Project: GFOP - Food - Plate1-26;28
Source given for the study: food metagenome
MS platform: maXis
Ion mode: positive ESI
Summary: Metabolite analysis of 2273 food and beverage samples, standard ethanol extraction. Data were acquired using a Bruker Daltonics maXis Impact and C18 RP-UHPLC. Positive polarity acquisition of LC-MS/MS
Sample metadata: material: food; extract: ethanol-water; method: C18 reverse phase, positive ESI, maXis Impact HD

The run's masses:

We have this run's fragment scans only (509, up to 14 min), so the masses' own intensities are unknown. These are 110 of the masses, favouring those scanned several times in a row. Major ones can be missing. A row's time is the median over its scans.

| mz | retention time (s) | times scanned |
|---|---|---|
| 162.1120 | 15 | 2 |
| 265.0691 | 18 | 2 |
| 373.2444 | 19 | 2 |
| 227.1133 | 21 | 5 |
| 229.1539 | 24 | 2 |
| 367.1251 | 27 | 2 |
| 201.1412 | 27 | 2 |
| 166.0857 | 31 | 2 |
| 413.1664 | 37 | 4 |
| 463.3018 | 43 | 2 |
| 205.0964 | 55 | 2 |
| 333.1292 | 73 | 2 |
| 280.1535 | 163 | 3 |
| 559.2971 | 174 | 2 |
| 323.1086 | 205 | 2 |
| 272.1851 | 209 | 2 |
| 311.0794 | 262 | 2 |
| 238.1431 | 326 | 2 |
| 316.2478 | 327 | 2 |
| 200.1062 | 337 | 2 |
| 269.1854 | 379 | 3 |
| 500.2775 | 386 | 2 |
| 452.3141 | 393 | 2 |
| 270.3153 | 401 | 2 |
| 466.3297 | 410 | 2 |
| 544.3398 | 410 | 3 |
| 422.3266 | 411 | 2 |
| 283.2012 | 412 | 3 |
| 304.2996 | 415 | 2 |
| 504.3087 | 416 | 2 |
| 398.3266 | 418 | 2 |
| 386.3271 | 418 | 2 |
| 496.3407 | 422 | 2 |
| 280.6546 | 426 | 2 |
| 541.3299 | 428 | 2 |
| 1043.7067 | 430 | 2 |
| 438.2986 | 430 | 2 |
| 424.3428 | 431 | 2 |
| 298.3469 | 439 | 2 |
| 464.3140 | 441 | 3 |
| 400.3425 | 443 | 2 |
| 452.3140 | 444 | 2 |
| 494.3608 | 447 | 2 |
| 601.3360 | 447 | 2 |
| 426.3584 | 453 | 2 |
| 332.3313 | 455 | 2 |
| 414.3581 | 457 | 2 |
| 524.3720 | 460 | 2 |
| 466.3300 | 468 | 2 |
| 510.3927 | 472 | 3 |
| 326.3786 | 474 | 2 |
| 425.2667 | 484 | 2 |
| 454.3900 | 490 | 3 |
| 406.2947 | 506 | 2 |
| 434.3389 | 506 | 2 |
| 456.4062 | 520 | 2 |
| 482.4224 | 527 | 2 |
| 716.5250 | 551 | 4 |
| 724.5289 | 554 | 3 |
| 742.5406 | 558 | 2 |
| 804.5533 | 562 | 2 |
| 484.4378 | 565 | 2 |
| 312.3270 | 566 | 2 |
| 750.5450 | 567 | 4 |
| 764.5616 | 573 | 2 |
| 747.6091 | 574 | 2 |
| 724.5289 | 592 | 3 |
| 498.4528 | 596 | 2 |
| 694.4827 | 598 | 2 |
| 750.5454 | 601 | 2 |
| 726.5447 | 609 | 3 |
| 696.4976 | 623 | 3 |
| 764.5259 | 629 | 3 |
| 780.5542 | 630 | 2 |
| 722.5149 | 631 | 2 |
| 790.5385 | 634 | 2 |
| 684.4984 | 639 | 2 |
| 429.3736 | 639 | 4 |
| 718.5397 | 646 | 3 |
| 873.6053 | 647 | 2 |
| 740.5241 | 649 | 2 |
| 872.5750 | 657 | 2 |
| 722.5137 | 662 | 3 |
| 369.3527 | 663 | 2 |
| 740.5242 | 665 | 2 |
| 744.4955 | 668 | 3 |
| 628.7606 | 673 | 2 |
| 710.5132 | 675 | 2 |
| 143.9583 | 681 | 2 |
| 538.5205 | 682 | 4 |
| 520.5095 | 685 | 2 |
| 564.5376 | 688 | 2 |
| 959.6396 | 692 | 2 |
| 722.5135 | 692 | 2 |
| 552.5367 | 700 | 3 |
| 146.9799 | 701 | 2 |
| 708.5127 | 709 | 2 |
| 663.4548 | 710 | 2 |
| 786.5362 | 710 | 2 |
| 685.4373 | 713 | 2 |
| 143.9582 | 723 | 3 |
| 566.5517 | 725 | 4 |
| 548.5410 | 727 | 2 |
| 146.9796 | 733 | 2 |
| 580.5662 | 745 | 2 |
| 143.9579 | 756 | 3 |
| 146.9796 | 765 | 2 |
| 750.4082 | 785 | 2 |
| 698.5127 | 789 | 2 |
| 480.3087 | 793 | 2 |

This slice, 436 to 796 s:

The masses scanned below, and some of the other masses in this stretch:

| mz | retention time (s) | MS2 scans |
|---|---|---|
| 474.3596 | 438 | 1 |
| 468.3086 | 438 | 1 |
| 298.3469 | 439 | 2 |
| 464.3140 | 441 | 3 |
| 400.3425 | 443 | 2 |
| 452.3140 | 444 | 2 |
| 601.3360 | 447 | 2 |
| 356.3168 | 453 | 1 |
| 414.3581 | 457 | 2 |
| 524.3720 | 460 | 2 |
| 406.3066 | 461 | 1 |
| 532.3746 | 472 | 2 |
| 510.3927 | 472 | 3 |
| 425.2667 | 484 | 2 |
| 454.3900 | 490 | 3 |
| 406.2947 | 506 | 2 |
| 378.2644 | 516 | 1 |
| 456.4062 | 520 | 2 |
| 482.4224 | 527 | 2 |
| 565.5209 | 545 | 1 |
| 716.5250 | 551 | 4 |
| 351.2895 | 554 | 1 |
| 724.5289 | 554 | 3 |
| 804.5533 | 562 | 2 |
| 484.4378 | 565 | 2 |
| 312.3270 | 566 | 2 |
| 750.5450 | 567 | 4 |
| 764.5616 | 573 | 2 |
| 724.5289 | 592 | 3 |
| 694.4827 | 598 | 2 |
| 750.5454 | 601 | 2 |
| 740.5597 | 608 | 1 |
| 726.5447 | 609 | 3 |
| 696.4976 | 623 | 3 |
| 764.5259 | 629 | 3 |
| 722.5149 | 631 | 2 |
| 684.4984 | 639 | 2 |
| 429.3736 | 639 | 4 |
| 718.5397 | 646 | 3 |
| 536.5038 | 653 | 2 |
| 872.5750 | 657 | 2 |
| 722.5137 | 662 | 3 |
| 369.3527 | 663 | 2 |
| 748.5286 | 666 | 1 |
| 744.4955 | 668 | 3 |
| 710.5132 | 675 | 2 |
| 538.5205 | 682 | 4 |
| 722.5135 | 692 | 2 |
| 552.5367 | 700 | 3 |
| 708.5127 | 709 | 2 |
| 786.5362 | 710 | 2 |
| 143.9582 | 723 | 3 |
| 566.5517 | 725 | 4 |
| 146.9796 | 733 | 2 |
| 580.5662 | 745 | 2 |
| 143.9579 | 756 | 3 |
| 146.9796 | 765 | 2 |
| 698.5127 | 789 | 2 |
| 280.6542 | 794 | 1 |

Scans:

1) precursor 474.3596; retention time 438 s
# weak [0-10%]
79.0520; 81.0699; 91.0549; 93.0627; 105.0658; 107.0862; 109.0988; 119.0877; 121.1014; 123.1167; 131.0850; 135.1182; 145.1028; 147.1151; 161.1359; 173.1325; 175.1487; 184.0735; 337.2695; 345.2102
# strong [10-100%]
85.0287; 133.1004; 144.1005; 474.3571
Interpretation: Composition C29H48NO4+; not identified further.
Peak formulas, by exact mass: m/z 81.0699 C6H9+; m/z 85.0287 C4H5O2+; m/z 91.0549 C7H7+; m/z 107.0862 C8H11+; m/z 121.1014 C9H13+; m/z 123.1167 C9H15+; m/z 131.0850 C10H11+; m/z 133.1004 C10H13+; m/z 144.1005 C7H14NO2+; m/z 173.1325 C13H17+; m/z 175.1487 C13H19+; m/z 474.3571 precursor

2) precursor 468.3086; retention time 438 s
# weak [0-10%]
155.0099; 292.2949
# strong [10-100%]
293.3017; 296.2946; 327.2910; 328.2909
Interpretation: [M+H]+ of LPE 17:0, C22H46NO7P (rule-based lipid annotation).
Peak formulas, by exact mass: m/z 155.0099 C3H8O5P+; m/z 296.2946 C19H38NO+; m/z 327.2910 C20H39O3+

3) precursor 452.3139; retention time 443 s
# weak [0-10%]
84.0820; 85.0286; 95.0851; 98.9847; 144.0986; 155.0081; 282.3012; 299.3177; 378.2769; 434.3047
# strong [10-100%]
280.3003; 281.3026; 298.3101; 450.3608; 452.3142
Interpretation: [M+H]+ of LPE O-17:1, C22H46NO6P.
Peak formulas, by exact mass: m/z 85.0286 C4H5O2+; m/z 280.3003 C19H38N+; m/z 298.3101 C19H40NO+; m/z 378.2769 C19H41NO4P+; m/z 434.3047 C22H45NO5P+; m/z 452.3142 precursor

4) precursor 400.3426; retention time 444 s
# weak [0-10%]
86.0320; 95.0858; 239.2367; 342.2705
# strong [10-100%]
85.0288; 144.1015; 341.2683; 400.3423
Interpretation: Composition C23H46NO4+; not identified further. Likely class: Fatty Acyls.
Peak formulas, by exact mass: m/z 85.0288 C4H5O2+; m/z 144.1015 C7H14NO2+; m/z 239.2367 C16H31O+; m/z 341.2683 C20H37O4+; m/z 400.3423 precursor

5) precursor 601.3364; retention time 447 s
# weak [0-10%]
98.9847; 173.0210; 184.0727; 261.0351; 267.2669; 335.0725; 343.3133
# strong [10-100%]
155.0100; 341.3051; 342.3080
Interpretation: Probably LPI 18:0, C27H53O12P, as [M+H]+.
Peak formulas, by exact mass: m/z 98.9847 H4O4P+; m/z 155.0100 C3H8O5P+; m/z 341.3051 C21H41O3+

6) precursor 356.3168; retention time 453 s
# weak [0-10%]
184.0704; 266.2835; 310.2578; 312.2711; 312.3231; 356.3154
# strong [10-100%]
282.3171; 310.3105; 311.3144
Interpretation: Ion C21H42NO3+, likely [M+H]+ of C21H41NO3; structure open.
Peak formulas, by exact mass: m/z 266.2835 C18H36N+; m/z 282.3171 C19H40N+; m/z 310.3105 C20H40NO+; m/z 356.3154 precursor

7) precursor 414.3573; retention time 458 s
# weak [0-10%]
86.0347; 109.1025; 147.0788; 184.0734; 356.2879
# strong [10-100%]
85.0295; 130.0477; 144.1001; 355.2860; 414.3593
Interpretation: [M+H]+ of CAR 17:0, C24H47NO4 (rule-based lipid annotation).
Peak formulas, by exact mass: m/z 355.2860 C21H39O4+; m/z 414.3593 precursor

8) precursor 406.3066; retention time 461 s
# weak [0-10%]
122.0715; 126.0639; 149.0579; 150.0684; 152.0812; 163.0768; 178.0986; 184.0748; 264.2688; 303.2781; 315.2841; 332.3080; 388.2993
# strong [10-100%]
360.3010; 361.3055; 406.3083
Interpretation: Ion C23H40N3O3+, likely [M+H]+ of C23H39N3O3; structure open.
Peak formulas, by exact mass: m/z 122.0715 C6H8N3+; m/z 152.0812 C7H10N3O+; m/z 264.2688 C18H34N+; m/z 303.2781 C20H35N2+; m/z 332.3080 C21H38N3+; m/z 360.3010 C22H38N3O+; m/z 406.3083 precursor

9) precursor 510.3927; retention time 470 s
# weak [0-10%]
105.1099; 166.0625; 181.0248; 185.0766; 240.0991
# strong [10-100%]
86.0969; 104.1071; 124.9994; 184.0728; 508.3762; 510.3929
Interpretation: [M+H]+ of LPC O-18:0, C26H56NO6P; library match, given at the level the spectrum supports.
Peak formulas, by exact mass: m/z 86.0969 C5H12N+; m/z 104.1071 C5H14NO+; m/z 124.9994 C2H6O4P+; m/z 510.3929 precursor

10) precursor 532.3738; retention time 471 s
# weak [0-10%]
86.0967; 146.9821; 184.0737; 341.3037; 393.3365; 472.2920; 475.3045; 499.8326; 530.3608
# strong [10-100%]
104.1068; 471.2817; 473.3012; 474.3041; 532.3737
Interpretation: Elutes with scan 9, and together they fit one molecule, C26H56NO6P, as [M+H]+ there and [M+Na]+ here. Level 3: C26H56NO6P | [M+Na]+ | LPC O-18:0 or isomer. Belongs to ether lysophosphatidylcholine.
Peak formulas, by exact mass: m/z 86.0967 C5H12N+; m/z 104.1068 C5H14NO+; m/z 146.9821 C2H5NaO4P+; m/z 473.3012 C23H47NaO6P+; m/z 532.3737 precursor

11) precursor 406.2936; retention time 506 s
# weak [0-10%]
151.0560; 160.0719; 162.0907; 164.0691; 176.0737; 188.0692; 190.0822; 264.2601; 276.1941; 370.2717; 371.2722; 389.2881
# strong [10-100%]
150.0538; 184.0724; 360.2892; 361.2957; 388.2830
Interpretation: Ion C24H40NO4+, likely [M+H]+ of C24H39NO4; structure open.
Peak formulas, by exact mass: m/z 150.0538 C8H8NO2+; m/z 360.2892 C23H38NO2+; m/z 388.2830 C24H38NO3+

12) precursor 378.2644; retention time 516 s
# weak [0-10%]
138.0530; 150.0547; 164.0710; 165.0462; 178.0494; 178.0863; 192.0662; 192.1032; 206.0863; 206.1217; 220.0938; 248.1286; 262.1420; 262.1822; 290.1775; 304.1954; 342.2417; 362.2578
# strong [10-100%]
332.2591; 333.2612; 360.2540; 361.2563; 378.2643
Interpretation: Composition C22H36NO4+; not identified further.
Peak formulas, by exact mass: m/z 150.0547 C8H8NO2+; m/z 164.0710 C9H10NO2+; m/z 178.0863 C10H12NO2+; m/z 262.1420 C15H20NO3+; m/z 332.2591 C21H34NO2+; m/z 360.2540 C22H34NO3+; m/z 378.2643 precursor

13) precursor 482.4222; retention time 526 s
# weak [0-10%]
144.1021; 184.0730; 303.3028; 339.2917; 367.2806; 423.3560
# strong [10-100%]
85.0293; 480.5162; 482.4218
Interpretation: Composition C29H56NO4+; not identified further. Likely class: Fatty Acyls.
Peak formulas, by exact mass: m/z 85.0293 C4H5O2+; m/z 144.1021 C7H14NO2+; m/z 303.3028 C22H39+; m/z 367.2806 C22H39O4+; m/z 482.4218 precursor

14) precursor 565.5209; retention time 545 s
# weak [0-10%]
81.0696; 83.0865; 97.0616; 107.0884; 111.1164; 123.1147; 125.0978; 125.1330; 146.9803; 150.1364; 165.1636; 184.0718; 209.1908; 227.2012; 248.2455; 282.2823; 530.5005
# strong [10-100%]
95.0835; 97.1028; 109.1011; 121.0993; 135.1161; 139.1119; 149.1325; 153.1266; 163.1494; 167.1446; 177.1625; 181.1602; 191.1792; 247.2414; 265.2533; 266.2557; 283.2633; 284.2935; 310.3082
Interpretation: Composition C36H69O4+; not identified further. Likely class: Fatty Acyls.
Peak formulas, by exact mass: m/z 81.0696 C6H9+; m/z 83.0865 C6H11+; m/z 109.1011 C8H13+; m/z 111.1164 C8H15+; m/z 125.1330 C9H17+; m/z 135.1161 C10H15+; m/z 139.1119 C9H15O+; m/z 149.1325 C11H17+; m/z 153.1266 C10H17O+; m/z 165.1636 C12H21+; m/z 177.1625 C13H21+; m/z 191.1792 C14H23+; m/z 209.1908 C14H25O+; m/z 227.2012 C14H27O2+; m/z 247.2414 C18H31+; m/z 265.2533 C18H33O+; m/z 283.2633 C18H35O2+

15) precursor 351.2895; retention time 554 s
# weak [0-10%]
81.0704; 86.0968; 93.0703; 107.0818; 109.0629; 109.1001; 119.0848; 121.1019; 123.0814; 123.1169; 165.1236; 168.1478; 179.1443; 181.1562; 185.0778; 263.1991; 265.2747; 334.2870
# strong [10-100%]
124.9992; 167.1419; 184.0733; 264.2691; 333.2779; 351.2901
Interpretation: Precursor loses H2O to 333.2779. By mass alone: 123.1169 C9H15+, 123.0814 C8H11O+, 121.1019 C9H13+, 93.0703 C7H9+, 86.0968 C5H12N+, 81.0704 C6H9+.

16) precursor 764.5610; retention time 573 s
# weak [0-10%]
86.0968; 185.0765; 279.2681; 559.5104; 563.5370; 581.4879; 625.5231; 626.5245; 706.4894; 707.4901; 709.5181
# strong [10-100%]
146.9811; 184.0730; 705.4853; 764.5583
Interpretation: Ion formula probably C42H80NNaO7P+.
Peak formulas, by exact mass: m/z 146.9811 C2H5NaO4P+; m/z 279.2681 C19H35O+; m/z 705.4853 C39H71NaO7P+; m/z 764.5583 precursor

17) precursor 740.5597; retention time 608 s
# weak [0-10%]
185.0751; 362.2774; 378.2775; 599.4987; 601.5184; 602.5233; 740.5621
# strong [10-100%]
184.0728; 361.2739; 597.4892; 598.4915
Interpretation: [M+H]+ of PC O-34:4, C42H78NO7P (rule-based lipid annotation).
Peak formulas, by exact mass: m/z 361.2739 C23H37O3+; m/z 597.4892 C39H65O4+; m/z 601.5184 C39H69O4+; m/z 740.5621 precursor

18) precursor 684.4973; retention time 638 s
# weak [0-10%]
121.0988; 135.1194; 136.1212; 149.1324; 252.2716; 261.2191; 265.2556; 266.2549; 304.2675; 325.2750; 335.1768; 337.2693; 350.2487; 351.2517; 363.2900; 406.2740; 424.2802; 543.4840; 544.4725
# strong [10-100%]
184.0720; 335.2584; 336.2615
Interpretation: Composition C38H71NO7P+; not identified further. Likely class: Glycerophospholipids.
Peak formulas, by exact mass: m/z 325.2750 C20H37O3+; m/z 335.2584 C21H35O3+; m/z 350.2487 C24H32NO+

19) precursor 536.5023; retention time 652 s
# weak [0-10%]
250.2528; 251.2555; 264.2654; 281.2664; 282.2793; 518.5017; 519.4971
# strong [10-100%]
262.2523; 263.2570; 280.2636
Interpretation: A weak lead: Cer 34:2;O2, C34H65NO3, [M+H]+.
Peak formulas, by exact mass: m/z 250.2528 C17H32N+; m/z 262.2523 C18H32N+; m/z 280.2636 C18H34NO+; m/z 282.2793 C18H36NO+

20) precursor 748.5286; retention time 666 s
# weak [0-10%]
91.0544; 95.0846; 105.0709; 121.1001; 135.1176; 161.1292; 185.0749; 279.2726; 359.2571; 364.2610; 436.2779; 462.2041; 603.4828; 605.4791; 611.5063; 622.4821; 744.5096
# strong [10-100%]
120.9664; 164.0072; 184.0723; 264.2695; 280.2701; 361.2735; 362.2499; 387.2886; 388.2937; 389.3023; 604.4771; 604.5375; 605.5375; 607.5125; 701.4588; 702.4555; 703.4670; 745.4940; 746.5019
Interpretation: Ion formula probably C43H75NO7P+. Likely class: Glycerophospholipids.
Peak formulas, by exact mass: m/z 91.0544 C7H7+; m/z 95.0846 C7H11+; m/z 105.0709 C8H9+; m/z 121.1001 C9H13+; m/z 135.1176 C10H15+; m/z 264.2695 C18H34N+; m/z 359.2571 C23H35O3+; m/z 361.2735 C23H37O3+; m/z 362.2499 C25H32NO+; m/z 387.2886 C25H39O3+; m/z 389.3023 C25H41O3+; m/z 436.2779 C21H43NO6P+; m/z 611.5063 C40H67O4+; m/z 703.4670 C41H68O7P+

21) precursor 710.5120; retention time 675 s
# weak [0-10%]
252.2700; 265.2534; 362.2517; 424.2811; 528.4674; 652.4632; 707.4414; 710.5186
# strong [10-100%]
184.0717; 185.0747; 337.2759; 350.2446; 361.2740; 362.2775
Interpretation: Lipid: PC O-32:5 (C40H72NO7P, [M+H]+).
Peak formulas, by exact mass: m/z 252.2700 C17H34N+; m/z 265.2534 C18H33O+; m/z 361.2740 C23H37O3+; m/z 424.2811 C20H43NO6P+; m/z 710.5186 precursor

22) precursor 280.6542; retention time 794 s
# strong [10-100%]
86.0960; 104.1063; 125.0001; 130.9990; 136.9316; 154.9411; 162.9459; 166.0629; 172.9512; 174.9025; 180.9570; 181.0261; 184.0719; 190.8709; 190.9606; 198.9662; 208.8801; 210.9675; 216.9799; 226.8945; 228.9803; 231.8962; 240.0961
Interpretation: No annotation.

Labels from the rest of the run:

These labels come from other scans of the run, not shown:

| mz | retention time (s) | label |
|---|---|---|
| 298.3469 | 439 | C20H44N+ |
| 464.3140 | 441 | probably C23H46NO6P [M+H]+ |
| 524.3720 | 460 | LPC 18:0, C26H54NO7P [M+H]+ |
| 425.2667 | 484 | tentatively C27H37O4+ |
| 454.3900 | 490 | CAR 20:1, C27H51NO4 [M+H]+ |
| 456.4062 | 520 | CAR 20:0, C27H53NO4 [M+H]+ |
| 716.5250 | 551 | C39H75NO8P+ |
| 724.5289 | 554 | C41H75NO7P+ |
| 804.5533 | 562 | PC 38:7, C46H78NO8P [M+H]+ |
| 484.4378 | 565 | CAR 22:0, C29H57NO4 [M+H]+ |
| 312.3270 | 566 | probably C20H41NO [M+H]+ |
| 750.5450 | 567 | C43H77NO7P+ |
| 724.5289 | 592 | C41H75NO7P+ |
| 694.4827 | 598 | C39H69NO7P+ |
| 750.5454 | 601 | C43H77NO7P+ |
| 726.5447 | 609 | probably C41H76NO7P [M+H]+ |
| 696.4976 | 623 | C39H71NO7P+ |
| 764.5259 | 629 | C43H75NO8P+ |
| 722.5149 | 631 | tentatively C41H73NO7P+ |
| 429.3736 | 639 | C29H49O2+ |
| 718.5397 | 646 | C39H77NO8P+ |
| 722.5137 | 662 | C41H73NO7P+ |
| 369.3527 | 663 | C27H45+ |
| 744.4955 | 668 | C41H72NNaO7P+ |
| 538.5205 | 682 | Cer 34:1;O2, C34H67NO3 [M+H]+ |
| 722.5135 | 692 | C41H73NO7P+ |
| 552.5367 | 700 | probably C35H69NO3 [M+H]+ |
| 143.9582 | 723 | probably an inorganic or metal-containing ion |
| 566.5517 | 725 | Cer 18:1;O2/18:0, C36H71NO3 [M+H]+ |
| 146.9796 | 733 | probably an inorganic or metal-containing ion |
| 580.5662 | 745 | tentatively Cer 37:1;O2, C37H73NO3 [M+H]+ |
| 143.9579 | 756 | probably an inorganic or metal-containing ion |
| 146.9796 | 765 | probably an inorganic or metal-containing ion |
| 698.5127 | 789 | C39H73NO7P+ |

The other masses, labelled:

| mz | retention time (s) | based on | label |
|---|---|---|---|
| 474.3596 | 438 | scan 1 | C29H48NO4+ |
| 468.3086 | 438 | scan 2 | LPE 17:0, C22H46NO7P [M+H]+ |
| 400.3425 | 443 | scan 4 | C23H46NO4+ |
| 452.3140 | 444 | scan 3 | LPE O-17:1, C22H46NO6P [M+H]+ |
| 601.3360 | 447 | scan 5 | likely LPI 18:0, C27H53O12P [M+H]+ |
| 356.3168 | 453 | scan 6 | probably C21H41NO3 [M+H]+ |
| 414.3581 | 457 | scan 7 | CAR 17:0, C24H47NO4 [M+H]+ |
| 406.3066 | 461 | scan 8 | probably C23H39N3O3 [M+H]+ |
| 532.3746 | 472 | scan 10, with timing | probably [M+Na]+ of the molecule that gives 510.3927 (putatively LPC O-18:0) |
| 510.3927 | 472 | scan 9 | putatively LPC O-18:0, C26H56NO6P [M+H]+ |
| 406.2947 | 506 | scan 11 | probably C24H39NO4 [M+H]+ |
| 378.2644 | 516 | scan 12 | C22H36NO4+ |
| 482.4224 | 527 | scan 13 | C29H56NO4+ |
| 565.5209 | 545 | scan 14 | C36H69O4+ |
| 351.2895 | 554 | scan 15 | unknown |
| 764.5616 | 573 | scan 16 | tentatively C42H80NNaO7P+ |
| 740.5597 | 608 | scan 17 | PC O-34:4, C42H78NO7P [M+H]+ |
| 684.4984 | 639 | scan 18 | C38H71NO7P+ |
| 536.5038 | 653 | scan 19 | tentatively Cer 34:2;O2, C34H65NO3 [M+H]+ |
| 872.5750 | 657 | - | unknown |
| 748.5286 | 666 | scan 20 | tentatively C43H75NO7P+ |
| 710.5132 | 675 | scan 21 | PC O-32:5, C40H72NO7P [M+H]+ |
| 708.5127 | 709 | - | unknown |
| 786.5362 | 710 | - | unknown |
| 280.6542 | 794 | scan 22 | unknown |

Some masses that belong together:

- At 472 s, 2 masses probably come from one molecule, putatively LPC O-18:0 (C26H56NO6P): 510.3927 [M+H]+ and 532.3746 [M+Na]+.